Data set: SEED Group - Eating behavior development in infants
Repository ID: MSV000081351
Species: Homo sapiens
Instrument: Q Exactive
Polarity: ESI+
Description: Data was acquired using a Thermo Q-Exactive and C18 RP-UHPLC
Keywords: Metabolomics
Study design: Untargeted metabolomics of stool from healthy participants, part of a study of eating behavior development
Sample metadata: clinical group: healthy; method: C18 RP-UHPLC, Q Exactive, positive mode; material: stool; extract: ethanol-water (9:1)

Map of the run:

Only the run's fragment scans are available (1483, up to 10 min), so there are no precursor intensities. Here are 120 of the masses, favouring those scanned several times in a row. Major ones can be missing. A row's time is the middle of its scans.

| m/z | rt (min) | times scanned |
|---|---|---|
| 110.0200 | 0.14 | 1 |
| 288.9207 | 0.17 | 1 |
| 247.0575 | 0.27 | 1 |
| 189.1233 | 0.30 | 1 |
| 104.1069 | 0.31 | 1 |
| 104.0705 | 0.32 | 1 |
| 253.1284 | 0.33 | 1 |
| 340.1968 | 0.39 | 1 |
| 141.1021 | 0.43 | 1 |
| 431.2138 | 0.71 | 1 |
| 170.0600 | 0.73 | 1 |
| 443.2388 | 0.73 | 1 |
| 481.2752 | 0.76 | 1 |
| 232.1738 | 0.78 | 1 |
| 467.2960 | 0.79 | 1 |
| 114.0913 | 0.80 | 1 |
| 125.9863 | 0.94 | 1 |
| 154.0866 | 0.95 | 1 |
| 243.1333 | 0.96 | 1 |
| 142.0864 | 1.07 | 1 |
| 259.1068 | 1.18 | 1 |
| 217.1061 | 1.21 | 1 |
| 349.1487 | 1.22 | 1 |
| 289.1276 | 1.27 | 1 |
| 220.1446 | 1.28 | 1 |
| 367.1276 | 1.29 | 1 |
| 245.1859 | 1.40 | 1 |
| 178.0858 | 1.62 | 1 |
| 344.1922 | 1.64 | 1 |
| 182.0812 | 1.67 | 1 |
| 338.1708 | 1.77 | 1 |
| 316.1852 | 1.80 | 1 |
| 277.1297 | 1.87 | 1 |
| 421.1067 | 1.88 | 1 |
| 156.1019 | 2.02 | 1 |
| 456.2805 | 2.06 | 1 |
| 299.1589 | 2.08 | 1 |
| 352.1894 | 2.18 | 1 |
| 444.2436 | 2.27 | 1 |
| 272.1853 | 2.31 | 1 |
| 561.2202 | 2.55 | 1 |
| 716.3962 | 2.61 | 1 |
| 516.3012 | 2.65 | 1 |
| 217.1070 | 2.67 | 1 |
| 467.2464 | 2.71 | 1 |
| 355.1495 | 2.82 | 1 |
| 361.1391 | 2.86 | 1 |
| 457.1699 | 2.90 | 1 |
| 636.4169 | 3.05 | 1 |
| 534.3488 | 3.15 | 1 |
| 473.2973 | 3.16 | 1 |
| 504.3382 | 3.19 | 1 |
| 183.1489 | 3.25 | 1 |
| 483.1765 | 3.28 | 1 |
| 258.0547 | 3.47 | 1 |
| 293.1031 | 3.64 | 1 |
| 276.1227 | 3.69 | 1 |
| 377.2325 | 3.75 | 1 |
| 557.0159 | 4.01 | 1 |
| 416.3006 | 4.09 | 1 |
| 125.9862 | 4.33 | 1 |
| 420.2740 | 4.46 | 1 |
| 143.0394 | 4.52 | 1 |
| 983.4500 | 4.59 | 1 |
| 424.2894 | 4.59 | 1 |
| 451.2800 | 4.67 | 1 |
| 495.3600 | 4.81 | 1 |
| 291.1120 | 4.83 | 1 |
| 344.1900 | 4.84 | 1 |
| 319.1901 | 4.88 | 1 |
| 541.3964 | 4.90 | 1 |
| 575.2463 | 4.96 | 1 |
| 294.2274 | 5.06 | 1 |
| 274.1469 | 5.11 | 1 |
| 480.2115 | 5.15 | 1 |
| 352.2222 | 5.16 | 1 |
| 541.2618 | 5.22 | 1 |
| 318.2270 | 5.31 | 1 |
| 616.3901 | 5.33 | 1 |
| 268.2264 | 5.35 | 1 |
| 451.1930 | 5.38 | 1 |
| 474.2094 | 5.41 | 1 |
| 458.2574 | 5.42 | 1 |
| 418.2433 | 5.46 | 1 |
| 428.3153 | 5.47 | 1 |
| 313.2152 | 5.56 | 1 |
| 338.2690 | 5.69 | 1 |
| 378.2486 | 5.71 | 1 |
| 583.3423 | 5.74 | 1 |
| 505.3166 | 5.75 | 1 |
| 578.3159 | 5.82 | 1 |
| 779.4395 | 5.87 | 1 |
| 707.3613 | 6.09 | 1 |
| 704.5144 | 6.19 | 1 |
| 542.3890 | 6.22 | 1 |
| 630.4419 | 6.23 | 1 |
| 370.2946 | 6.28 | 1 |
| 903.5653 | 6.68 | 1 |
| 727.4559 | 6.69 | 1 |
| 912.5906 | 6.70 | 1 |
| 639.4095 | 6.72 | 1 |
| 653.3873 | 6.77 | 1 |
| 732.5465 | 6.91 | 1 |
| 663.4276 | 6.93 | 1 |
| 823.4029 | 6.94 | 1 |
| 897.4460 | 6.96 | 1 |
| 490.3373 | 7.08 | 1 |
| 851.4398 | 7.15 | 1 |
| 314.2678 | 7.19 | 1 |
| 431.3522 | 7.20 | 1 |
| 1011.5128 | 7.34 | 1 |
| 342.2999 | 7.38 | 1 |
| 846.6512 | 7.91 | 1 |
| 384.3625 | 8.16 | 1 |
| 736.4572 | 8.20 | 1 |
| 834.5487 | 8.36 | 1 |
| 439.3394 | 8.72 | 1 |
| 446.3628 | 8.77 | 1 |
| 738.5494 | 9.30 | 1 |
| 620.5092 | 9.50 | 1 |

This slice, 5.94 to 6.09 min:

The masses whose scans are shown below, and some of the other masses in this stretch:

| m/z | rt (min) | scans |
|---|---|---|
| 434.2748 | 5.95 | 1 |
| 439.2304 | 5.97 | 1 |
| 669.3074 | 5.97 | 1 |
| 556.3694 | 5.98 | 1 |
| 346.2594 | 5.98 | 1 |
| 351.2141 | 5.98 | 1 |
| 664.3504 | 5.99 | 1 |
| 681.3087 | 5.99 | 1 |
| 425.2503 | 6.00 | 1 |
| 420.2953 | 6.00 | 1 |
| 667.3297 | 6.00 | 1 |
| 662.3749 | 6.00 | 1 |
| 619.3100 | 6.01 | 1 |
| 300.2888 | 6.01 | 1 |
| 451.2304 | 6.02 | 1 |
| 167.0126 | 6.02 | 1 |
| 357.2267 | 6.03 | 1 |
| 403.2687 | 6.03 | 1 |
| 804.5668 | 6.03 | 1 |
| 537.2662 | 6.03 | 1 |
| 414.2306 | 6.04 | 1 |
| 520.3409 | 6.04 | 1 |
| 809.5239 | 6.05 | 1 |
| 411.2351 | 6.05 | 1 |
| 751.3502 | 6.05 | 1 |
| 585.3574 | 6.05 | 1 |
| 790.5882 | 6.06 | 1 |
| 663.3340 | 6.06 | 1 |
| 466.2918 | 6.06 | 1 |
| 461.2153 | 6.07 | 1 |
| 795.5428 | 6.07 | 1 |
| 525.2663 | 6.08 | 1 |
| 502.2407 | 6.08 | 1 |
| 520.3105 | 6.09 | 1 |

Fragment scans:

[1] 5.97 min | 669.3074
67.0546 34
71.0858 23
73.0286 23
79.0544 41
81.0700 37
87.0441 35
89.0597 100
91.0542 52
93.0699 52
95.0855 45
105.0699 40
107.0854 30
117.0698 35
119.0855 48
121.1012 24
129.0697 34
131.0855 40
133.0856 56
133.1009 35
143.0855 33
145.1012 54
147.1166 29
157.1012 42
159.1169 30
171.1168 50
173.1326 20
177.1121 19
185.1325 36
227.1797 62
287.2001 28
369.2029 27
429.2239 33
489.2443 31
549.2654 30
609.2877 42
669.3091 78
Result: Precursor loses C2H4O2 to 609.2877, C6H12O6 to 489.2443. Fragments with one fitting formula: 173.1326 C13H17+, 171.1168 C13H15+, 159.1169 C12H15+, 157.1012 C12H13+, 147.1166 C11H15+, 145.1012 C11H13+, 143.0855 C11H11+, 131.0855 C10H11+, 129.0697 C10H9+, 121.1012 C9H13+, 119.0855 C9H11+, 117.0698 C9H9+, 107.0854 C8H11+, 105.0699 C8H9+, 95.0855 C7H11+, 93.0699 C7H9+, 91.0542 C7H7+, 89.0597 C4H9O2+, 87.0441 C4H7O2+, 81.0700 C6H9+, 79.0544 C6H7+, 73.0286 C3H5O2+, 71.0858 C5H11+, 67.0546 C5H7+. Possible markers: 91.0542 (benzyl or tropylium), 89.0597 (polyethylene glycol unit). Formula candidates: C28H49N2O16+ 0.43.

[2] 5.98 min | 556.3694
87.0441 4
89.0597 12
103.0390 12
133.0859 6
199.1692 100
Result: Tentatively CCCCCCCCCC(=O)OCCOCCOCCOCCOCCOCCOCCOCC(=O)O (C26H50O11, [M+NH4]+). Likely class: Carboxylic acids and derivatives.
Chance of each structure for C26H50O11 [M+NH4]+: 0.62 CCCCCCCCCC(=O)OCCOCCOCCOCCOCCOCCOCCOCC(=O)O | 0.38 none of these
Peaks: 199.1692 C12H23O2+ | 103.0390 C4H7O3+ | 89.0597 C4H9O2+ | 87.0441 C4H7O2+

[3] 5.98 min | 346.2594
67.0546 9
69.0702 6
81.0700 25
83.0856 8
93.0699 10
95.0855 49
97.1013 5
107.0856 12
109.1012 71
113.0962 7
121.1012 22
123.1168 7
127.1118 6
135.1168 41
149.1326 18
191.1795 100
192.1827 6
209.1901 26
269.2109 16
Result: Likely formula C18H32O5 ([M+NH4]+, ion C18H36NO5+).
Peaks: 269.2109 C16H29O3+ | 209.1901 C14H25O+ | 149.1326 C11H17+ | 135.1168 C10H15+ | 127.1118 C8H15O+ | 123.1168 C9H15+ | 121.1012 C9H13+ | 113.0962 C7H13O+ | 109.1012 C8H13+ | 107.0856 C8H11+ | 97.1013 C7H13+ | 95.0855 C7H11+ | 93.0699 C7H9+ | 83.0856 C6H11+ | 81.0700 C6H9+ | 69.0702 C5H9+ | 67.0546 C5H7+

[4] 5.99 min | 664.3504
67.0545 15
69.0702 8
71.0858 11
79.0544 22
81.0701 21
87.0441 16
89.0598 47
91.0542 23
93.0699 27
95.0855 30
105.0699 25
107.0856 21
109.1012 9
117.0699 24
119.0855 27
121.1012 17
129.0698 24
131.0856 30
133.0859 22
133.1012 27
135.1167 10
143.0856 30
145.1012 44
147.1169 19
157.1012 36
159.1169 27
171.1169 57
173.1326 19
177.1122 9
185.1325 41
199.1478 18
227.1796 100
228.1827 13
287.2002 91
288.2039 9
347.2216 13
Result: Fragments with one fitting formula: 173.1326 C13H17+, 171.1169 C13H15+, 159.1169 C12H15+, 157.1012 C12H13+, 147.1169 C11H15+, 145.1012 C11H13+, 143.0856 C11H11+, 135.1167 C10H15+, 131.0856 C10H11+, 129.0698 C10H9+, 121.1012 C9H13+, 119.0855 C9H11+, 117.0699 C9H9+, 109.1012 C8H13+, 107.0856 C8H11+, 105.0699 C8H9+, 95.0855 C7H11+, 93.0699 C7H9+, 91.0542 C7H7+, 89.0598 C4H9O2+, 87.0441 C4H7O2+, 81.0701 C6H9+, 79.0544 C6H7+, 71.0858 C5H11+, 69.0702 C5H9+, 67.0545 C5H7+. Possible markers: 91.0542 (benzyl or tropylium), 89.0598 (polyethylene glycol unit). Formula candidates: C31H54NO14+ 0.09; C38H50NO9+ 0.08.

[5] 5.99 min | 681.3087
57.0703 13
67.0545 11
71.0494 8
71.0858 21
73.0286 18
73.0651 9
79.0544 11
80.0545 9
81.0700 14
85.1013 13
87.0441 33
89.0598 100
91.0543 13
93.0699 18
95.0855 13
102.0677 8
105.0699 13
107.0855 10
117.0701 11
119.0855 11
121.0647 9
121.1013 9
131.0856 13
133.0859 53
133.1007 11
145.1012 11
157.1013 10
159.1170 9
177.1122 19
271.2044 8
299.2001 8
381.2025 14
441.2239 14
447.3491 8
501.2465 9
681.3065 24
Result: Fragments with one fitting formula: 159.1170 C12H15+, 157.1013 C12H13+, 145.1012 C11H13+, 131.0856 C10H11+, 121.1013 C9H13+, 119.0855 C9H11+, 117.0701 C9H9+, 107.0855 C8H11+, 105.0699 C8H9+, 95.0855 C7H11+, 93.0699 C7H9+, 91.0543 C7H7+, 89.0598 C4H9O2+, 87.0441 C4H7O2+, 85.1013 C6H13+, 81.0700 C6H9+, 79.0544 C6H7+, 73.0651 C4H9O+, 73.0286 C3H5O2+, 71.0858 C5H11+, 71.0494 C4H7O+, 67.0545 C5H7+, 57.0703 C4H9+. Possible markers: 89.0598 (polyethylene glycol unit). Formula candidates: C32H50NaO14+ 0.26.

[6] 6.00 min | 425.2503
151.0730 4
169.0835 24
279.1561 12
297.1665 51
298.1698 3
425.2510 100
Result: Likely formula C21H38O7 ([M+Na]+, ion C21H38NaO7+). A better scan would help confirm this.
Peaks: 425.2510 C21H38NaO7+ (precursor) | 297.1665 C14H26NaO5+ | 279.1561 C14H24NaO4+ | 169.0835 C7H14NaO3+ | 151.0730 C7H12NaO2+

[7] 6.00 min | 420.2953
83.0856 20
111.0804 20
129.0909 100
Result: Comes out with scan 6, and together they fit one molecule, C21H38O7, as [M+Na]+ there and [M+NH4]+ here. The ion is then C21H42NO7+.
Peaks: 129.0909 C7H13O2+ | 111.0804 C7H11O+ | 83.0856 C6H11+

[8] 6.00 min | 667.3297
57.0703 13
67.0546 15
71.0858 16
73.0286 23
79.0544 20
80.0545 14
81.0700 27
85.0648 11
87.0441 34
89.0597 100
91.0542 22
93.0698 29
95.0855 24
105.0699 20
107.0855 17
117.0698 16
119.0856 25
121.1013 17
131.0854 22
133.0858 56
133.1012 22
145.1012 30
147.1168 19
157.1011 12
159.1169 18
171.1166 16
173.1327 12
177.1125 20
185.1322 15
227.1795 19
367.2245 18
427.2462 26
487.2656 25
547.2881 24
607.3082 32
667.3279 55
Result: Likely formula C32H52O13 ([M+Na]+, ion C32H52NaO13+). Another ion of the same compound would help confirm this.
Peaks: 667.3279 C32H52NaO13+ (precursor) | 607.3082 C30H48NaO11+ | 487.2656 C26H40NaO7+ | 427.2462 C24H36NaO5+ | 367.2245 C22H32NaO3+ | 227.1795 C17H23+ | 185.1322 C14H17+ | 177.1125 C8H17O4+ | 173.1327 C13H17+ | 171.1166 C13H15+ | 159.1169 C12H15+ | 157.1011 C12H13+ | 147.1168 C11H15+ | 145.1012 C11H13+ | 131.0854 C10H11+ | 121.1013 C9H13+ | 119.0856 C9H11+ | 117.0698 C9H9+ | 107.0855 C8H11+ | 105.0699 C8H9+ | 95.0855 C7H11+ | 93.0698 C7H9+ | 91.0542 C7H7+ | 89.0597 C4H9O2+ | 87.0441 C4H7O2+ | 85.0648 C5H9O+ | 81.0700 C6H9+ | 79.0544 C6H7+ | 73.0286 C3H5O2+ | 71.0858 C5H11+ | 67.0546 C5H7+ | 57.0703 C4H9+

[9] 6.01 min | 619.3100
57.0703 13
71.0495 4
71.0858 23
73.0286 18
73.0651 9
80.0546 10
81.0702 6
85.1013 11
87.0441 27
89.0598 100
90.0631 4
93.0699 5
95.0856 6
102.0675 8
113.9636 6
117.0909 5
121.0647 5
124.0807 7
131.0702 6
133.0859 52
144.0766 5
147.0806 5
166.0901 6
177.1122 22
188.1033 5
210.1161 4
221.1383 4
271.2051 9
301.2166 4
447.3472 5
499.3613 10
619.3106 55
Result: Fragments with one fitting formula: 144.0766 C5H10N3O2+, 95.0856 C7H11+, 89.0598 C4H9O2+, 87.0441 C4H7O2+, 85.1013 C6H13+, 81.0702 C6H9+, 73.0651 C4H9O+, 73.0286 C3H5O2+, 71.0858 C5H11+, 57.0703 C4H9+. Possible markers: 89.0598 (polyethylene glycol unit). Formula candidates: C33H47O11+ 0.44.

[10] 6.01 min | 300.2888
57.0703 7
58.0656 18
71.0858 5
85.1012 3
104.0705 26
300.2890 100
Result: The ion is C18H38NO2+.
Chance of each structure: 0.06 laurcetium, CCCCCCCCCCCC[N+](C)(C)CC(=O)OCC as [M]+ | 0.04 carboxymethyl-dimethyl-tetradecylazanium, CCCCCCCCCCCCCC[N+](C)(C)CC(=O)O as [M+H]+ | 0.90 none of these
Peaks: 300.2890 C18H38NO2+ (precursor) | 104.0705 C4H10NO2+ | 85.1012 C6H13+ | 71.0858 C5H11+ | 58.0656 C3H8N+ | 57.0703 C4H9+

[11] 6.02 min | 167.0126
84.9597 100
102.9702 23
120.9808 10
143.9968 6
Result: Likely calcium adduct ion: CaC5H7N2O2+.

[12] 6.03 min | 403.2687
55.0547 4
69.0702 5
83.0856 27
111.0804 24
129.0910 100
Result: Appears at about the same time as scan 6, and the two masses fit one molecule, C21H38O7, as [M+Na]+ there and [M+H]+ here. So this ion is probably C21H39O7+.
Peaks: 129.0910 C7H13O2+ | 111.0804 C7H11O+ | 83.0856 C6H11+ | 69.0702 C5H9+ | 55.0547 C4H7+

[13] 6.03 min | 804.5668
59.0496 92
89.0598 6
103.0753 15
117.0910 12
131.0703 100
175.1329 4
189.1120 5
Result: Ion formula probably C39H82NO15+.
Chance of each structure for C39H78O15 [M+NH4]+: 0.11 CC(O)COC(C)COC(C)COC(C)COC(C)COC(C)COC(C)COC(C)COC(C)COC(C)COC(C)COC(C)COC(C)C(=O)O (in silico) | 0.06 CC(O)COC(C)COC(C)COC(C)COC(C)COC(C)COC(C)COC(C)COC(C)COC(C)COC(C)COC(C)COCCC(=O)O | 0.83 none of these
Peaks: 189.1120 C9H17O4+ | 175.1329 C9H19O3+ | 131.0703 C6H11O3+ | 117.0910 C6H13O2+ | 103.0753 C5H11O2+ | 89.0598 C4H9O2+ | 59.0496 C3H7O+

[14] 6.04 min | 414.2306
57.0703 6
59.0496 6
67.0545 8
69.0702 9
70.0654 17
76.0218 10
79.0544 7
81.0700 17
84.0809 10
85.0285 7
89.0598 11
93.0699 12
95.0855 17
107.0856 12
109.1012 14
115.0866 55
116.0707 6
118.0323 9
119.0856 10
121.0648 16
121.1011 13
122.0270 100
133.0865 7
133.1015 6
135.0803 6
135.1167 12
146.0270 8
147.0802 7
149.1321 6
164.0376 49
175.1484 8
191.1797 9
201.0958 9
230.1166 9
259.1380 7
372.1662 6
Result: Likely formula C21H35NO5S ([M+H]+, ion C21H36NO5S+).
Chance of each structure for C21H35NO5S [M+H]+: 0.12 CCCCCCCCCC=CC=CC(CC(=O)O)SCC(NC(C)=O)C(=O)O (in silico) | 0.88 none of these
Peaks: 191.1797 C14H23+ | 175.1484 C13H19+ | 164.0376 C5H10NO3S+ | 149.1321 C11H17+ | 147.0802 C10H11O+ | 146.0270 C5H8NO2S+ | 135.1167 C10H15+ | 135.0803 C9H11O+ | 122.0270 C3H8NO2S+ | 121.1011 C9H13+ | 121.0648 C8H9O+ | 119.0856 C9H11+ | 118.0323 C4H8NOS+ | 116.0707 C5H10NO2+ | 109.1012 C8H13+ | 107.0856 C8H11+ | 95.0855 C7H11+ | 93.0699 C7H9+ | 85.0285 C4H5O2+ | 84.0809 C5H10N+ | 81.0700 C6H9+ | 79.0544 C6H7+ | 76.0218 C2H6NS+ | 70.0654 C4H8N+ | 69.0702 C5H9+ | 67.0545 C5H7+ | 59.0496 C3H7O+ | 57.0703 C4H9+

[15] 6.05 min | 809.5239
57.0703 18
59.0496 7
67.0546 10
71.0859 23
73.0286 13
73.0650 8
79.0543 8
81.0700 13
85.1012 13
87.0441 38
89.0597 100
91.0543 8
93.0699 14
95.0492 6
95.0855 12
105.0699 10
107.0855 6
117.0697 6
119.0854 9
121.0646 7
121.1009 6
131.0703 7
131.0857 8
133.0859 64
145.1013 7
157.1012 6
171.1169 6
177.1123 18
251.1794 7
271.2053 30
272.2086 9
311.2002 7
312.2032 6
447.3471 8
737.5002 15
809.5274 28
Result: Fragments with one fitting formula: 171.1169 C13H15+, 157.1012 C12H13+, 145.1013 C11H13+, 131.0857 C10H11+, 131.0703 C6H11O3+, 121.1009 C9H13+, 119.0854 C9H11+, 117.0697 C9H9+, 107.0855 C8H11+, 105.0699 C8H9+, 95.0855 C7H11+, 95.0492 C6H7O+, 93.0699 C7H9+, 91.0543 C7H7+, 89.0597 C4H9O2+, 87.0441 C4H7O2+, 85.1012 C6H13+, 81.0700 C6H9+, 79.0543 C6H7+, 73.0650 C4H9O+, 73.0286 C3H5O2+, 71.0859 C5H11+, 67.0546 C5H7+, 59.0496 C3H7O+, 57.0703 C4H9+. Possible markers: 89.0597 (polyethylene glycol unit).

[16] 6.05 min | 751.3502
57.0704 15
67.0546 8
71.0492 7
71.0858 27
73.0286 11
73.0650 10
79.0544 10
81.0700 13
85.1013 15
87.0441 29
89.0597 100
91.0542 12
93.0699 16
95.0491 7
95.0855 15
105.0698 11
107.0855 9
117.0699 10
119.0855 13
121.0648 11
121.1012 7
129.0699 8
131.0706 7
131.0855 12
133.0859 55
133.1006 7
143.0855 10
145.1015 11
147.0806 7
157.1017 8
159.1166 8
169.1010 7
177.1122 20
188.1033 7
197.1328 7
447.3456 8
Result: Fragments with one fitting formula: 169.1010 C13H13+, 159.1166 C12H15+, 157.1017 C12H13+, 145.1015 C11H13+, 143.0855 C11H11+, 131.0855 C10H11+, 131.0706 C6H11O3+, 129.0699 C10H9+, 121.1012 C9H13+, 121.0648 C8H9O+, 119.0855 C9H11+, 117.0699 C9H9+, 107.0855 C8H11+, 105.0698 C8H9+, 95.0855 C7H11+, 93.0699 C7H9+, 91.0542 C7H7+, 89.0597 C4H9O2+, 87.0441 C4H7O2+, 85.1013 C6H13+, 81.0700 C6H9+, 79.0544 C6H7+, 73.0650 C4H9O+, 73.0286 C3H5O2+, 71.0858 C5H11+, 71.0492 C4H7O+, 67.0546 C5H7+, 57.0704 C4H9+. Possible markers: 89.0597 (polyethylene glycol unit). Formula candidates: C38H55O15+ 0.09.

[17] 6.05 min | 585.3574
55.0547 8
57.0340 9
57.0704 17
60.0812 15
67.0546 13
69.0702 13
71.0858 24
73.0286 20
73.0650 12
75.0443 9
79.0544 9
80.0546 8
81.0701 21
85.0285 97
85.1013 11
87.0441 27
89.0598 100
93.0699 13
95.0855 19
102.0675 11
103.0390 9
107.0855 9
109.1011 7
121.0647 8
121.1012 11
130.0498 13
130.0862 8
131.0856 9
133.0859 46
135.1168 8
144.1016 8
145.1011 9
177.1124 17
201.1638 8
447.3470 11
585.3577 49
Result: Fragments with one fitting formula: 145.1011 C11H13+, 135.1168 C10H15+, 131.0856 C10H11+, 130.0498 C5H8NO3+, 121.1012 C9H13+, 109.1011 C8H13+, 107.0855 C8H11+, 103.0390 C4H7O3+, 95.0855 C7H11+, 93.0699 C7H9+, 89.0598 C4H9O2+, 87.0441 C4H7O2+, 85.1013 C6H13+, 85.0285 C4H5O2+, 81.0701 C6H9+, 79.0544 C6H7+, 75.0443 C3H7O2+, 73.0650 C4H9O+, 73.0286 C3H5O2+, 71.0858 C5H11+, 69.0702 C5H9+, 67.0546 C5H7+, 60.0812 C3H10N+, 57.0704 C4H9+, 57.0340 C3H5O+, 55.0547 C4H7+. Possible markers: 89.0598 (polyethylene glycol unit), 85.0285 (the acylcarnitine marker).

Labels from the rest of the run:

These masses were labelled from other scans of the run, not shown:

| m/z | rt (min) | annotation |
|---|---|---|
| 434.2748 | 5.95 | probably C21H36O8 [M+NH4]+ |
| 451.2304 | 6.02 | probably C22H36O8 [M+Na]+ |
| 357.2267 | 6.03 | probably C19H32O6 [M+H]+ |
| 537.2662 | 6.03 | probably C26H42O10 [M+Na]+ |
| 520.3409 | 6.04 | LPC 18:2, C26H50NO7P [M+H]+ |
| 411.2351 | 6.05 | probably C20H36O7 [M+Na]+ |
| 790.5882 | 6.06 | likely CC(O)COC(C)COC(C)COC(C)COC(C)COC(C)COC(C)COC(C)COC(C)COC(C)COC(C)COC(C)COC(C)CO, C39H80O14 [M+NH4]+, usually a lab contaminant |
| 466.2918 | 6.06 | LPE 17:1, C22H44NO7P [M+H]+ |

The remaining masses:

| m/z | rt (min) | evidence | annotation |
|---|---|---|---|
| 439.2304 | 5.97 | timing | probably [M+Na]+ of the molecule that gives 434.2748 (C21H36O8) |
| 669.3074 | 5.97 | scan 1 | not assigned |
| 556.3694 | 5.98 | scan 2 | tentatively CCCCCCCCCC(=O)OCCOCCOCCOCCOCCOCCOCCOCC(=O)O, C26H50O11 [M+NH4]+, usually a lab contaminant |
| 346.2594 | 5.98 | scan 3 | probably C18H32O5 [M+NH4]+ |
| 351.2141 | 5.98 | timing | probably [M+Na]+ of the molecule that gives 346.2594 (C18H32O5) |
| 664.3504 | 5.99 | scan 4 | not assigned |
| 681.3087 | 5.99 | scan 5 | not assigned |
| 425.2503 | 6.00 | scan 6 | probably C21H38O7 [M+Na]+ |
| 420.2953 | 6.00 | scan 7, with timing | probably [M+NH4]+ of the molecule that gives 425.2503 (C21H38O7) |
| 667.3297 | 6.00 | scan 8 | probably C32H52O13 [M+Na]+ |
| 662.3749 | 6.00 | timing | probably [M+NH4]+ of the molecule that gives 667.3297 (C32H52O13) |
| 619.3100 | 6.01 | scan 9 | not assigned |
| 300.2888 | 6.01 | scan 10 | C18H38NO2+ |
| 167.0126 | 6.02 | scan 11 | probably a calcium adduct ion |
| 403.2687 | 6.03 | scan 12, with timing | probably [M+H]+ of the molecule that gives 425.2503 (C21H38O7) |
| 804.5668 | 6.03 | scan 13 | tentatively C39H82NO15+ |
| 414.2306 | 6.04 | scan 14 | probably C21H35NO5S [M+H]+ |
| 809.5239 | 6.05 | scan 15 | not assigned |
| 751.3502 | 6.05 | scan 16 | not assigned |
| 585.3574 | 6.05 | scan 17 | not assigned |
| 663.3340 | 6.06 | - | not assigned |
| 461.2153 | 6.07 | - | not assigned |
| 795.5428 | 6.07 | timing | probably [M+Na]+ of the molecule that gives 790.5882 (C39H80O14), usually a lab contaminant |
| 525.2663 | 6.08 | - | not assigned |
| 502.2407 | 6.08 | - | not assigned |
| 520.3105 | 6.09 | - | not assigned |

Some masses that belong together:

- At 5.95 min, 2 masses probably come from one molecule, C21H36O8: 434.2748 [M+NH4]+ and 439.2304 [M+Na]+.
- At 5.98 min, 2 masses probably come from one molecule, C18H32O5: 346.2594 [M+NH4]+ and 351.2141 [M+Na]+.
- At 6.00 min, 3 masses probably come from one molecule, C21H38O7: 425.2503 [M+Na]+, 403.2687 [M+H]+ and 420.2953 [M+NH4]+.
- At 6.00 min, 2 masses probably come from one molecule, C32H52O13: 667.3297 [M+Na]+ and 662.3749 [M+NH4]+.
- At 6.06 min, 2 masses probably come from one molecule, likely CC(O)COC(C)COC(C)COC(C)COC(C)COC(C)COC(C)COC(C)COC(C)COC(C)COC(C)COC(C)COC(C)CO (C39H80O14), usually a lab contaminant: 790.5882 [M+NH4]+ and 795.5428 [M+Na]+.